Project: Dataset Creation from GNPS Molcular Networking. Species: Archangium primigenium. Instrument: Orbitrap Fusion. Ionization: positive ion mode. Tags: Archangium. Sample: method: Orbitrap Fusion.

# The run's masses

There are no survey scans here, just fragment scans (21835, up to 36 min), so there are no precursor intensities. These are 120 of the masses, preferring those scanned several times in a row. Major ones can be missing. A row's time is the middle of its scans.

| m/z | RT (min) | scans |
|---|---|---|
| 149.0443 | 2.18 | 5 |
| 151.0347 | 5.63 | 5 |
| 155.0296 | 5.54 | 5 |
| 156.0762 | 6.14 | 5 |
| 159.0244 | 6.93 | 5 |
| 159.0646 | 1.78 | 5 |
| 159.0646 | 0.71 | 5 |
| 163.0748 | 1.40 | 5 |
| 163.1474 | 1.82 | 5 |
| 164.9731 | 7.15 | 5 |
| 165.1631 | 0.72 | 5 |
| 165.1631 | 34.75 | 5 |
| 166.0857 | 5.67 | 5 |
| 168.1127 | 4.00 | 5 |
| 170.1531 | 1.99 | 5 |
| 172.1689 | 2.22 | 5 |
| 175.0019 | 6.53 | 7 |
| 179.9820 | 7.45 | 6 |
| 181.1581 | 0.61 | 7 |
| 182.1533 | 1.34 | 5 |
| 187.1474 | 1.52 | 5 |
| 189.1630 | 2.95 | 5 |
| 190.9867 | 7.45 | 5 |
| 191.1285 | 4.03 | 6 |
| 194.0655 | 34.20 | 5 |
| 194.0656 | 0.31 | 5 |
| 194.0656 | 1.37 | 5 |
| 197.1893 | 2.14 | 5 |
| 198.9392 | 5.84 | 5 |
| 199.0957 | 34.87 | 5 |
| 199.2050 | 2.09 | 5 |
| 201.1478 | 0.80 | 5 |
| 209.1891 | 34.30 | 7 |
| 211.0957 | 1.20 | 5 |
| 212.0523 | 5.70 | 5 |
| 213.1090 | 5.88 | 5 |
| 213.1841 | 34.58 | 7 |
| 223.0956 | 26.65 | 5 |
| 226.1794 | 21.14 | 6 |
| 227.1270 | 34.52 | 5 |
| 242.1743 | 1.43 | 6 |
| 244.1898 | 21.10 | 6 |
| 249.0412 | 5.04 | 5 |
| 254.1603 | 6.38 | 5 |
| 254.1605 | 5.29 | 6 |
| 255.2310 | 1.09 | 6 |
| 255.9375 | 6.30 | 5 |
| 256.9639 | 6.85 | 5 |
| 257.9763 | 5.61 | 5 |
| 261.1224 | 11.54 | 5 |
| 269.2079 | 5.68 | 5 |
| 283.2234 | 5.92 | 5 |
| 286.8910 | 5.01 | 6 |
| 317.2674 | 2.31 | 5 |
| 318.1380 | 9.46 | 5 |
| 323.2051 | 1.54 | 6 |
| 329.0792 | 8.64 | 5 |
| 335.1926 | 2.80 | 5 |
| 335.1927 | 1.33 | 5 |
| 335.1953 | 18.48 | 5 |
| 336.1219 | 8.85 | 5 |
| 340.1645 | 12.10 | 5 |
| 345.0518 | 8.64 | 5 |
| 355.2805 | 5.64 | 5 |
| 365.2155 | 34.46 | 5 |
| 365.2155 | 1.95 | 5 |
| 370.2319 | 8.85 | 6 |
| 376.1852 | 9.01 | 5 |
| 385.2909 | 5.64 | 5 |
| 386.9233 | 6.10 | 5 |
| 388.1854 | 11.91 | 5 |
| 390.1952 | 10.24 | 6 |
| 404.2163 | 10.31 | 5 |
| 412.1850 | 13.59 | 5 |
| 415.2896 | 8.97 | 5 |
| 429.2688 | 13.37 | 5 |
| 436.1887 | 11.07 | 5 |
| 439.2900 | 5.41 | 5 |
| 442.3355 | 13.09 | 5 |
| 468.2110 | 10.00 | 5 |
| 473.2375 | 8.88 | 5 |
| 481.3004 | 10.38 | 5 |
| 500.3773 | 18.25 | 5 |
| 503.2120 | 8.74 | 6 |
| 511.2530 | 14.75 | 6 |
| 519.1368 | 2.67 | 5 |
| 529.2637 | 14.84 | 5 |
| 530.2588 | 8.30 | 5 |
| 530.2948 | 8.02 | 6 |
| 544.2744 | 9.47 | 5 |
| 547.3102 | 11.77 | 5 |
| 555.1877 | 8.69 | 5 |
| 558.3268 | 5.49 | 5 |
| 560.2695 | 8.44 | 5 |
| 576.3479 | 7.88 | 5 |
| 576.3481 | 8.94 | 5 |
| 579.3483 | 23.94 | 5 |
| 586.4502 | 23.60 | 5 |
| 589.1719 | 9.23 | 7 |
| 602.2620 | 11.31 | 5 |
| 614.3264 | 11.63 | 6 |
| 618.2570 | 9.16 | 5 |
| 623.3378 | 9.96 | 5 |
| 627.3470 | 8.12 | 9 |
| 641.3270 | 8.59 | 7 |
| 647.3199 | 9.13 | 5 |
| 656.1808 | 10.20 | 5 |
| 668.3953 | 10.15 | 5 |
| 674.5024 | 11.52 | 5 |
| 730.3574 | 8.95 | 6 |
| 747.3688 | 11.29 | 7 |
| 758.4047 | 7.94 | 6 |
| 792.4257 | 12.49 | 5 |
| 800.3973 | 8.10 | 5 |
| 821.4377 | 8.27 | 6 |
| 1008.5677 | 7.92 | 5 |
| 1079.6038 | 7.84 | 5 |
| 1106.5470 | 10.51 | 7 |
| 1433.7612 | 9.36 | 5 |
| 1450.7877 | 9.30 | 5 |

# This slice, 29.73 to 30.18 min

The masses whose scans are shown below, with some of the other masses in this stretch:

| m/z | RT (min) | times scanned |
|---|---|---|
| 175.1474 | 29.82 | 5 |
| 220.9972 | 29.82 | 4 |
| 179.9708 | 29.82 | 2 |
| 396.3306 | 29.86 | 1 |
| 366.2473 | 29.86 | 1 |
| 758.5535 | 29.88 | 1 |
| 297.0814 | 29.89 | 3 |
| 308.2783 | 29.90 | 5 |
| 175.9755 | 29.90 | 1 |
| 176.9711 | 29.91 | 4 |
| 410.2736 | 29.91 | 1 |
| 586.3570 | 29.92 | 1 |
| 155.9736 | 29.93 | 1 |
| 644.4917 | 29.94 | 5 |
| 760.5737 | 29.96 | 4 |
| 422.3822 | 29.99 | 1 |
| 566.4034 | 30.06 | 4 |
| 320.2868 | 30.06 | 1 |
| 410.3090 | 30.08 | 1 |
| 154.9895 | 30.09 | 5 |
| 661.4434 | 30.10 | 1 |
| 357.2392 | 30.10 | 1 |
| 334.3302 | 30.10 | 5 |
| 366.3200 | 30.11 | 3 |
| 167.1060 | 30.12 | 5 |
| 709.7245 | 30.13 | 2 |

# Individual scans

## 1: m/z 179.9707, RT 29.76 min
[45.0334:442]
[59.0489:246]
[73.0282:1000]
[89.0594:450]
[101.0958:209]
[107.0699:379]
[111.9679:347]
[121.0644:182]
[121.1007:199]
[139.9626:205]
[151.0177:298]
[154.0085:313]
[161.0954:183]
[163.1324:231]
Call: Not annotated.

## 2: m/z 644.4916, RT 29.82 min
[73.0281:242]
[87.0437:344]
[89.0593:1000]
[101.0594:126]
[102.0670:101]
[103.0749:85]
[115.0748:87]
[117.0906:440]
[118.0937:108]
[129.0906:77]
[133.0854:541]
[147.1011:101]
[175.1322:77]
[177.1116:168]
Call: Tentatively CCCCCCCCCCCCOCCOCCOCCOCCOCCOCCOCCOCCOCCOCCO or a related isomer (C32H66O11, [M+NH4]+).
Assigned peaks:
- 73.0281 C3H5O2+
- 87.0437 C4H7O2+
- 89.0593 C4H9O2+
- 101.0594 C5H9O2+
- 103.0749 C5H11O2+
- 115.0748 C6H11O2+
- 117.0906 C6H13O2+
- 129.0906 C7H13O2+
- 133.0854 C6H13O3+
- 147.1011 C7H15O3+
- 175.1322 C9H19O3+
- 177.1116 C8H17O4+

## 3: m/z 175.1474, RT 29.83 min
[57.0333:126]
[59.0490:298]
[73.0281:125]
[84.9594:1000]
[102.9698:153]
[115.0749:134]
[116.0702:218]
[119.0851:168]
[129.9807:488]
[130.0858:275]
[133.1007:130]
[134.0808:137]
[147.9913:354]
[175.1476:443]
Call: Ion formula C13H19+; adduct and structure open. May be an in-source fragment. Much of the strong signal is not assigned to this ion.

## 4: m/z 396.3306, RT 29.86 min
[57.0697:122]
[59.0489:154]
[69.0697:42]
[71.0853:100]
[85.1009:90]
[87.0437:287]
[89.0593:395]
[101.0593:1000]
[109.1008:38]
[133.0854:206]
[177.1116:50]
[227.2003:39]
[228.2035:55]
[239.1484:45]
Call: C20H46NO6+; most likely C20H42O6 as [M+NH4]+. No structure assigned.
Assigned peaks:
- 57.0697 C4H9+
- 59.0489 C3H7O+
- 69.0697 C5H9+
- 71.0853 C5H11+
- 85.1009 C6H13+
- 87.0437 C4H7O2+
- 89.0593 C4H9O2+
- 101.0593 C5H9O2+
- 133.0854 C6H13O3+
- 177.1116 C8H17O4+
- 239.1484 C10H23O6+ (C10H23N lost)
Chance of each structure for C20H42O6 [M+NH4]+:
- 2-[2-[2-[2-(2-decoxyethoxy)ethoxy]ethoxy]ethoxy]ethanol, CCCCCCCCCCOCCOCCOCCOCCOCCO (20%)
- CCCCCCCCC(C)OCCOCCOCCOCCOCCO (6%)
- CCCCCCC(C)CCOCCOCCOCCOCCOCCO (3%)
- other (71%)

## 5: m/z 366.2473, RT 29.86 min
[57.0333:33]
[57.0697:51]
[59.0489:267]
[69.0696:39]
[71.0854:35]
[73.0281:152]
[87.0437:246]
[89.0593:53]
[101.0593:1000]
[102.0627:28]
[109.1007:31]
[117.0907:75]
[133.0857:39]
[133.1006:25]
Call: C17H36NO7+; most likely C17H32O7 as [M+NH4]+. No structure assigned.
Assigned peaks:
- 57.0697 C4H9+
- 59.0489 C3H7O+
- 73.0281 C3H5O2+
- 87.0437 C4H7O2+
- 89.0593 C4H9O2+
- 101.0593 C5H9O2+
- 117.0907 C6H13O2+

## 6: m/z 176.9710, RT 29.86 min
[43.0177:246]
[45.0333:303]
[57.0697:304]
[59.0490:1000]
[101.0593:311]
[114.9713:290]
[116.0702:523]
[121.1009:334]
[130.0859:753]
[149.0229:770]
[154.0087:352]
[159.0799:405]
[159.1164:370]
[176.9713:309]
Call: Unassigned.

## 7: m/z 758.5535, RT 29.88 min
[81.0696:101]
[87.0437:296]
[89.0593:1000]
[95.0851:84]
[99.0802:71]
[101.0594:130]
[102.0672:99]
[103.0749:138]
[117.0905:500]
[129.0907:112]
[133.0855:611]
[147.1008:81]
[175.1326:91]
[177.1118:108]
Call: Fragments with one fitting formula: 147.1008 C7H15O3+, 133.0855 C6H13O3+, 129.0907 C7H13O2+, 117.0905 C6H13O2+, 103.0749 C5H11O2+, 101.0594 C5H9O2+, 99.0802 C6H11O+, 95.0851 C7H11+, 89.0593 C4H9O2+, 87.0437 C4H7O2+, 81.0696 C6H9+. Possible markers: 133.0855 (polyethylene glycol unit), 89.0593 (polyethylene glycol unit).

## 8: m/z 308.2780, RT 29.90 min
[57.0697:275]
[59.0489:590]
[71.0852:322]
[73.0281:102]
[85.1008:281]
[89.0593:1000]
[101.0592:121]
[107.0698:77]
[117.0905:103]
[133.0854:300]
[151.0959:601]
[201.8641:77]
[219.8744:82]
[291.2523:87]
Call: Tentatively 2-[2-(2-decoxyethoxy)ethoxy]ethanol, CCCCCCCCCCOCCOCCOCCO or a related isomer (C16H34O4, [M+NH4]+).
Assigned peaks:
- 57.0697 C4H9+
- 59.0489 C3H7O+
- 71.0852 C5H11+
- 73.0281 C3H5O2+
- 85.1008 C6H13+
- 101.0592 C5H9O2+
- 107.0698 C4H11O3+
- 117.0905 C6H13O2+
- 151.0959 C6H15O4+ (C10H23N lost)
- 291.2523 C16H35O4+ (NH3 lost)
Chance of each structure for C16H34O4 [M+NH4]+:
- 2-[2-(2-decoxyethoxy)ethoxy]ethanol, CCCCCCCCCCOCCOCCOCCO (14%)
- other (86%)

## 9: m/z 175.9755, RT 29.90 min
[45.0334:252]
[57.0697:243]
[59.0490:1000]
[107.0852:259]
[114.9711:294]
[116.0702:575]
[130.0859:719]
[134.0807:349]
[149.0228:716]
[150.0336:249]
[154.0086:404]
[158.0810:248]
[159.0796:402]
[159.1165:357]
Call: Unassigned.

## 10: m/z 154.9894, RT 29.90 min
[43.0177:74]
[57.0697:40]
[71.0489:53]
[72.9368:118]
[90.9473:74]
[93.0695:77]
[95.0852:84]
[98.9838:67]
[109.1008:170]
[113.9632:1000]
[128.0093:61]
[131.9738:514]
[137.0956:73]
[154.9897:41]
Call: Likely iron adduct ion: FeC4H7N2O+.

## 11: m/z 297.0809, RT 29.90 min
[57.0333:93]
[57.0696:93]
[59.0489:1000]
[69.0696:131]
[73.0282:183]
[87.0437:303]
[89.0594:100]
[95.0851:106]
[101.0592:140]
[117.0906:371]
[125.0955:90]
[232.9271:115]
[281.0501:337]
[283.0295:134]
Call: Fragments with one fitting formula: 101.0592 C5H9O2+, 95.0851 C7H11+, 89.0594 C4H9O2+, 87.0437 C4H7O2+, 73.0282 C3H5O2+, 69.0696 C5H9+, 59.0489 C3H7O+, 57.0696 C4H9+, 57.0333 C3H5O+.

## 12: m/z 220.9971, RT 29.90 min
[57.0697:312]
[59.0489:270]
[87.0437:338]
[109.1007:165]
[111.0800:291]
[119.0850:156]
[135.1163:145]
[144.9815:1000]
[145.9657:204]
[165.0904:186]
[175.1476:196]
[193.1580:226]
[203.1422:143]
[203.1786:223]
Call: Precursor loses C2H5NO2 to 145.9657.

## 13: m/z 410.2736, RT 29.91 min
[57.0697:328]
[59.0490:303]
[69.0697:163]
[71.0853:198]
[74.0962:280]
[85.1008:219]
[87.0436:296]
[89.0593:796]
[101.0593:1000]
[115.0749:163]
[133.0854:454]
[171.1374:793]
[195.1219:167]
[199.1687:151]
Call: Formula candidates: C19H40NO8+, score 0.68. Assuming C19H40NO8+: assigned product ions: 199.1687 C12H23O2+, 195.1219 C8H19O5+, 171.1374 C10H19O2+, 133.0854 C6H13O3+, 115.0749 C6H11O2+, 101.0593 C5H9O2+, 89.0593 C4H9O2+, 87.0436 C4H7O2+, 85.1008 C6H13+, 71.0853 C5H11+, 69.0697 C5H9+, 59.0490 C3H7O+, 57.0697 C4H9+.

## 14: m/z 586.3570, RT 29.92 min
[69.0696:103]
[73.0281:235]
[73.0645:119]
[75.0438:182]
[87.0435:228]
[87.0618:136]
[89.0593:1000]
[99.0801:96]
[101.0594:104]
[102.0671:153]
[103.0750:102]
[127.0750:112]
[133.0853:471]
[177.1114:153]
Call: Ion formula probably C30H52NO10+.
Assigned peaks:
- 69.0696 C5H9+
- 73.0281 C3H5O2+
- 73.0645 C4H9O+
- 75.0438 C3H7O2+
- 87.0435 C4H7O2+
- 89.0593 C4H9O2+
- 99.0801 C6H11O+
- 101.0594 C5H9O2+
- 103.0750 C5H11O2+
- 127.0750 C7H11O2+
- 133.0853 C6H13O3+
- 177.1114 C8H17O4+

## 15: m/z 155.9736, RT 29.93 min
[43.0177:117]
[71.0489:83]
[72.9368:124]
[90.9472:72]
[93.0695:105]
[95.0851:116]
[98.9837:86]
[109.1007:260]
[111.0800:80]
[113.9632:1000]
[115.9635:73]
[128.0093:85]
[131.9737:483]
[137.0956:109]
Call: Likely iron adduct ion: FeC4H6NO2+.

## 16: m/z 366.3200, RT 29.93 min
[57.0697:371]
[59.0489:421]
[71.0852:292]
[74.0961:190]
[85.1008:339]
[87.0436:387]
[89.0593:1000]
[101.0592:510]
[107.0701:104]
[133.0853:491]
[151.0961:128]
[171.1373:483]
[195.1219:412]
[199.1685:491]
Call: Tentatively 2-[2-[2-(2-undecoxyethoxy)ethoxy]ethoxy]ethanol, CCCCCCCCCCCOCCOCCOCCOCCO or a related isomer (C19H40O5, [M+NH4]+).
Assigned peaks:
- 57.0697 C4H9+
- 59.0489 C3H7O+
- 71.0852 C5H11+
- 85.1008 C6H13+
- 87.0436 C4H7O2+
- 101.0592 C5H9O2+
- 107.0701 C4H11O3+
- 151.0961 C6H15O4+
- 171.1373 C10H19O2+
- 195.1219 C8H19O5+ (C11H25N lost)
- 199.1685 C12H23O2+
Chance of each structure for C19H40O5 [M+NH4]+:
- 2-[2-[2-(2-undecoxyethoxy)ethoxy]ethoxy]ethanol, CCCCCCCCCCCOCCOCCOCCOCCO (14%)
- other (86%)

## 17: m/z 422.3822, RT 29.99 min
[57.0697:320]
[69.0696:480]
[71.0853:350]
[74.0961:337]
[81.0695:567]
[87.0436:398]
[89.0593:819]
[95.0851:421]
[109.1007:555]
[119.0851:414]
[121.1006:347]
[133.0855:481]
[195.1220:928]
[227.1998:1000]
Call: Ion formula probably C23H52NO5+. This spectrum alone may not be enough to confirm it.
Assigned peaks:
- 57.0697 C4H9+
- 69.0696 C5H9+
- 71.0853 C5H11+
- 81.0695 C6H9+
- 87.0436 C4H7O2+
- 95.0851 C7H11+
- 109.1007 C8H13+
- 119.0851 C9H11+
- 121.1006 C9H13+
- 195.1220 C8H19O5+
- 227.1998 C14H27O2+

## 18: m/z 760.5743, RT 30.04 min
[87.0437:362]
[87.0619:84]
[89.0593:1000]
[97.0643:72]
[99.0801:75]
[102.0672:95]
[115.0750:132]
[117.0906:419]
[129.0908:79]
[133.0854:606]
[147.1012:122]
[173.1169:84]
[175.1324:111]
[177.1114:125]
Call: C38H82NO13+; most likely C38H78O13 as [M+NH4]+. No structure assigned.
Assigned peaks:
- 87.0437 C4H7O2+
- 89.0593 C4H9O2+
- 97.0643 C6H9O+
- 99.0801 C6H11O+
- 115.0750 C6H11O2+
- 117.0906 C6H13O2+
- 129.0908 C7H13O2+
- 133.0854 C6H13O3+
- 147.1012 C7H15O3+
- 173.1169 C9H17O3+
- 175.1324 C9H19O3+
- 177.1114 C8H17O4+

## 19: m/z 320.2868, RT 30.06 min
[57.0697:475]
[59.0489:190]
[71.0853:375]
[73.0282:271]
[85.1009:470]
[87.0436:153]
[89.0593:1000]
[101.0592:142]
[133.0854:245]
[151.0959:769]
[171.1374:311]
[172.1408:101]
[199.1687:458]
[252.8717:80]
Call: Tentatively Triethylene Glycol Monododecyl Ether, CCCCCCCCCCCCOCCOCCOCCO or a related isomer (C18H38O4, [M+H]+). Likely class: Organooxygen compounds. The selected precursor is its M+1 isotope peak.

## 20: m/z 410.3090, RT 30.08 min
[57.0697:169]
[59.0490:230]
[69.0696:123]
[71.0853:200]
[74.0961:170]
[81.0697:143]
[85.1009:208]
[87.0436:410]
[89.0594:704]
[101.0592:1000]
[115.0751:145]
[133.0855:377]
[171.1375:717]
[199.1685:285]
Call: C20H44NO7+; most likely C20H40O7 as [M+NH4]+. No structure assigned.
Assigned peaks:
- 57.0697 C4H9+
- 59.0490 C3H7O+
- 69.0696 C5H9+
- 71.0853 C5H11+
- 81.0697 C6H9+
- 85.1009 C6H13+
- 87.0436 C4H7O2+
- 89.0594 C4H9O2+
- 101.0592 C5H9O2+
- 115.0751 C6H11O2+
- 133.0855 C6H13O3+
- 171.1375 C10H19O2+
- 199.1685 C12H23O2+

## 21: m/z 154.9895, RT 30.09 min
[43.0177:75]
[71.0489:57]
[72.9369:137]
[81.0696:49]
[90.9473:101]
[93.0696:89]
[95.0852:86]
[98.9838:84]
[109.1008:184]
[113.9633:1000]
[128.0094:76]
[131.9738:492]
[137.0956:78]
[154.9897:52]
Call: Likely iron adduct ion: FeC4H7N2O+.

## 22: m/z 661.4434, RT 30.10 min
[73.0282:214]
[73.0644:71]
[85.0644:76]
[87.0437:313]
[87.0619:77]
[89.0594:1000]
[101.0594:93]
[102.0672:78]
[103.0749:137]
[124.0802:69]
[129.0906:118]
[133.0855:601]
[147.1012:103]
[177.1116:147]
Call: Fragments with one fitting formula: 147.1012 C7H15O3+, 133.0855 C6H13O3+, 129.0906 C7H13O2+, 103.0749 C5H11O2+, 101.0594 C5H9O2+, 89.0594 C4H9O2+, 87.0437 C4H7O2+, 85.0644 C5H9O+, 73.0644 C4H9O+, 73.0282 C3H5O2+. Possible markers: 133.0855 (polyethylene glycol unit), 89.0594 (polyethylene glycol unit).

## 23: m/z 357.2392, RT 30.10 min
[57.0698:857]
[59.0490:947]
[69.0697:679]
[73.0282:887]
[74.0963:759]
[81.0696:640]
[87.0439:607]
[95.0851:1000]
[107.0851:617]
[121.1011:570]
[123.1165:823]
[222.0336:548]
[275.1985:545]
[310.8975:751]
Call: Tentatively Triethylene Glycol Monododecyl Ether, CCCCCCCCCCCCOCCOCCOCCO or a related isomer (C18H38O4, [M+K]+). Likely class: Organooxygen compounds. This ion alone may not settle the call.
Assigned peaks:
- 57.0698 C4H9+
- 59.0490 C3H7O+
- 69.0697 C5H9+
- 73.0282 C3H5O2+
- 81.0696 C6H9+
- 87.0439 C4H7O2+
- 95.0851 C7H11+
- 107.0851 C8H11+
- 121.1011 C9H13+
- 123.1165 C9H15+

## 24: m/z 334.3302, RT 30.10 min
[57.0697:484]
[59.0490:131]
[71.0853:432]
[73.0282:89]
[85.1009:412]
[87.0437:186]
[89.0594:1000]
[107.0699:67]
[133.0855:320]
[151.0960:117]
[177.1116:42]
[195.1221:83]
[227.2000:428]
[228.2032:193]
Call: C19H44NO3+; most likely C19H40O3 as [M+NH4]+. No structure assigned.
Assigned peaks:
- 57.0697 C4H9+
- 59.0490 C3H7O+
- 71.0853 C5H11+
- 73.0282 C3H5O2+
- 85.1009 C6H13+
- 87.0437 C4H7O2+
- 107.0699 C4H11O3+
Chance of each structure for C19H40O3 [M+NH4]+:
- 2-(2-pentadecoxyethoxy)ethanol, CCCCCCCCCCCCCCCOCCOCCO (46%)
- other (54%)

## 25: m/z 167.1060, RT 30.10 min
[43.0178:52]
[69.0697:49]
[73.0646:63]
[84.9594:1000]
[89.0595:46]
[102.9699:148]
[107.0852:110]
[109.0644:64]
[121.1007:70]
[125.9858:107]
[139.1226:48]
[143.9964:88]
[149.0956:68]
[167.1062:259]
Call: C10H15O2+; most likely C10H14O2 as [M+H]+. No structure assigned. Much of the strong signal is not assigned to this ion.

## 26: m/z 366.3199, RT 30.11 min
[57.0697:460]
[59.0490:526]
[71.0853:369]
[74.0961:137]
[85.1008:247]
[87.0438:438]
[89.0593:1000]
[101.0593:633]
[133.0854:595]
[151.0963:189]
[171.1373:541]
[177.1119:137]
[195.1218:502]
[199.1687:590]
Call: Tentatively 2-[2-[2-(2-undecoxyethoxy)ethoxy]ethoxy]ethanol, CCCCCCCCCCCOCCOCCOCCOCCO or a related isomer (C19H40O5, [M+NH4]+).
Assigned peaks:
- 57.0697 C4H9+
- 59.0490 C3H7O+
- 71.0853 C5H11+
- 85.1008 C6H13+
- 87.0438 C4H7O2+
- 101.0593 C5H9O2+
- 151.0963 C6H15O4+
- 171.1373 C10H19O2+
- 195.1218 C8H19O5+ (C11H25N lost)
- 199.1687 C12H23O2+
Chance of each structure for C19H40O5 [M+NH4]+:
- 2-[2-[2-(2-undecoxyethoxy)ethoxy]ethoxy]ethanol, CCCCCCCCCCCOCCOCCOCCOCCO (14%)
- other (86%)

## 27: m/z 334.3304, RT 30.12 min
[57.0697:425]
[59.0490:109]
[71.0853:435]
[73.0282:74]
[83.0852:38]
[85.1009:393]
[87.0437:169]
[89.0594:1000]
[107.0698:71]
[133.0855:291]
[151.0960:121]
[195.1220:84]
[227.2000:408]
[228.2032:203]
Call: C19H44NO3+; most likely C19H40O3 as [M+NH4]+. No structure assigned.
Assigned peaks:
- 57.0697 C4H9+
- 59.0490 C3H7O+
- 71.0853 C5H11+
- 73.0282 C3H5O2+
- 85.1009 C6H13+
- 87.0437 C4H7O2+
- 107.0698 C4H11O3+
Chance of each structure for C19H40O3 [M+NH4]+:
- 2-(2-pentadecoxyethoxy)ethanol, CCCCCCCCCCCCCCCOCCOCCO (46%)
- other (54%)

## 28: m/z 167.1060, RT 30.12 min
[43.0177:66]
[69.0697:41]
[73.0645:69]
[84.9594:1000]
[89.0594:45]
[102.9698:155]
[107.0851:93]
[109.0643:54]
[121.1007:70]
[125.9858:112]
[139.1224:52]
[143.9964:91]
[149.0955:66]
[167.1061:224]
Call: C10H15O2+; most likely C10H14O2 as [M+H]+. No structure assigned. Much of the strong signal is not assigned to this ion.

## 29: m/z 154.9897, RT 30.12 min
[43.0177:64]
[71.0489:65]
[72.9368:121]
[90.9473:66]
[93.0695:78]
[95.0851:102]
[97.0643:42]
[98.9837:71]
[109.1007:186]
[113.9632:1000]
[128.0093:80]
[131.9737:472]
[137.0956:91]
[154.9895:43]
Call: Likely iron adduct ion: FeC4H7N2O+.

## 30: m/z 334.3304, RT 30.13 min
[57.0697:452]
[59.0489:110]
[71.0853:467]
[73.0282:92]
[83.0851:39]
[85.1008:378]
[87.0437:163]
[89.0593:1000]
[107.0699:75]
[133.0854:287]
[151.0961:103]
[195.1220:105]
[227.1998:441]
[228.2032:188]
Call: C19H44NO3+; most likely C19H40O3 as [M+NH4]+. No structure assigned.
Assigned peaks:
- 57.0697 C4H9+
- 59.0489 C3H7O+
- 71.0853 C5H11+
- 73.0282 C3H5O2+
- 85.1008 C6H13+
- 87.0437 C4H7O2+
- 107.0699 C4H11O3+
Chance of each structure for C19H40O3 [M+NH4]+:
- 2-(2-pentadecoxyethoxy)ethanol, CCCCCCCCCCCCCCCOCCOCCO (46%)
- other (54%)

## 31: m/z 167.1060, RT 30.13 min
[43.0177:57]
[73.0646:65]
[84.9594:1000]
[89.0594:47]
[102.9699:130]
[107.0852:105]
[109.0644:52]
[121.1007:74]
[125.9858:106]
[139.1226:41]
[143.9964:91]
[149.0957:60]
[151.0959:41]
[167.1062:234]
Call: C10H15O2+; most likely C10H14O2 as [M+H]+. No structure assigned. Much of the strong signal is not assigned to this ion.

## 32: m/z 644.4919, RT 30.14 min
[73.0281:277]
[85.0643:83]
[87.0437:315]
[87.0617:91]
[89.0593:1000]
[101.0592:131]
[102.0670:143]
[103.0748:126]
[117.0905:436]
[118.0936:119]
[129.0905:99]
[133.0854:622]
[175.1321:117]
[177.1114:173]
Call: Tentatively CCCCCCCCCCCCOCCOCCOCCOCCOCCOCCOCCOCCOCCOCCO or a related isomer (C32H66O11, [M+NH4]+).
Assigned peaks:
- 73.0281 C3H5O2+
- 85.0643 C5H9O+
- 87.0437 C4H7O2+
- 89.0593 C4H9O2+
- 101.0592 C5H9O2+
- 103.0748 C5H11O2+
- 117.0905 C6H13O2+
- 129.0905 C7H13O2+
- 133.0854 C6H13O3+
- 175.1321 C9H19O3+
- 177.1114 C8H17O4+

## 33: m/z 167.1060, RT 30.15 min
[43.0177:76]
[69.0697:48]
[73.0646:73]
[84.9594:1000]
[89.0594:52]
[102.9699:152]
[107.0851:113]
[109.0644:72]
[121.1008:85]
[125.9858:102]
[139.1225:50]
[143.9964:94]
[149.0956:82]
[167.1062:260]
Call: C10H15O2+; most likely C10H14O2 as [M+H]+. No structure assigned. Much of the strong signal is not assigned to this ion.

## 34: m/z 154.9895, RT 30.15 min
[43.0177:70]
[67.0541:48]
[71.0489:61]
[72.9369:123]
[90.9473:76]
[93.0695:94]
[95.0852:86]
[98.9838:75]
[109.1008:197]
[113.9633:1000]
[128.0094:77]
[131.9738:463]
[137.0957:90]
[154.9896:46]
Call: Likely iron adduct ion: FeC4H7N2O+.

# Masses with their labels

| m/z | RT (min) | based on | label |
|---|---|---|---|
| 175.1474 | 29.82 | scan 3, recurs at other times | probably C13H19+ (the spectrum may be mixed) (perhaps background, or a peak's tail) |
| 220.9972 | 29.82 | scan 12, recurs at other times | no label (perhaps background, or a peak's tail) |
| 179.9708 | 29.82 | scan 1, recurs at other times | no label (perhaps background, or a peak's tail) |
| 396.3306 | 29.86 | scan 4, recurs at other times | probably C20H42O6 [M+NH4]+ (perhaps background, or a peak's tail) |
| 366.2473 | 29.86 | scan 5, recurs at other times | probably C17H32O7 [M+NH4]+ (perhaps background, or a peak's tail) |
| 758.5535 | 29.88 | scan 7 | no label |
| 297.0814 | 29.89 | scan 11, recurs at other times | no label (perhaps background, or a peak's tail) |
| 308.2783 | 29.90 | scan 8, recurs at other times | tentatively 2-[2-(2-decoxyethoxy)ethoxy]ethanol or an isomer, C16H34O4 [M+NH4]+, usually a lab contaminant (perhaps background, or a peak's tail) |
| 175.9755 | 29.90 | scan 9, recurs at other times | no label (perhaps background, or a peak's tail) |
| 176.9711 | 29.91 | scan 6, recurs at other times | no label (perhaps background, or a peak's tail) |
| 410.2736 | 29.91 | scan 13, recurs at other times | no label (perhaps background, or a peak's tail) |
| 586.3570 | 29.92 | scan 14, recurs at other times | tentatively C30H52NO10+ (perhaps background, or a peak's tail) |
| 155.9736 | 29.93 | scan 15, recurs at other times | probably an iron adduct ion (perhaps background, or a peak's tail) |
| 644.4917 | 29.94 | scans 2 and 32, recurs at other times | tentatively CCCCCCCCCCCCOCCOCCOCCOCCOCCOCCOCCOCCOCCOCCO or an isomer, C32H66O11 [M+NH4]+, usually a lab contaminant (perhaps background, or a peak's tail) |
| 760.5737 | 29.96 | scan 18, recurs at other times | probably C38H78O13 [M+NH4]+ (perhaps background, or a peak's tail) |
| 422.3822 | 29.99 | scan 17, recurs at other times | tentatively C23H52NO5+ (perhaps background, or a peak's tail) |
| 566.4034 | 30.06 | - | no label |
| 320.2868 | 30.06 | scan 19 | perhaps an isotope peak of C18H39O4+ |
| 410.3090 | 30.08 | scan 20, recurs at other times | probably C20H40O7 [M+NH4]+ (perhaps background, or a peak's tail) |
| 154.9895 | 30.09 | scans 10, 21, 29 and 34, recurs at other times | probably an iron adduct ion (perhaps background, or a peak's tail) |
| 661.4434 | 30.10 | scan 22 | no label |
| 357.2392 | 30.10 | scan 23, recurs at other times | tentatively Triethylene Glycol Monododecyl Ether or an isomer, C18H38O4 [M+K]+, usually a lab contaminant (perhaps background, or a peak's tail) |
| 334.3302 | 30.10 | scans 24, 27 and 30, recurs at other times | probably C19H40O3 [M+NH4]+ (perhaps background, or a peak's tail) |
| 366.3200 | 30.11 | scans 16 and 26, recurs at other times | tentatively 2-[2-[2-(2-undecoxyethoxy)ethoxy]ethoxy]ethanol or an isomer, C19H40O5 [M+NH4]+, usually a lab contaminant (perhaps background, or a peak's tail) |
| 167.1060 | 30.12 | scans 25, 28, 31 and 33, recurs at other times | probably C10H14O2 [M+H]+ (the spectrum may be mixed) (perhaps background, or a peak's tail) |
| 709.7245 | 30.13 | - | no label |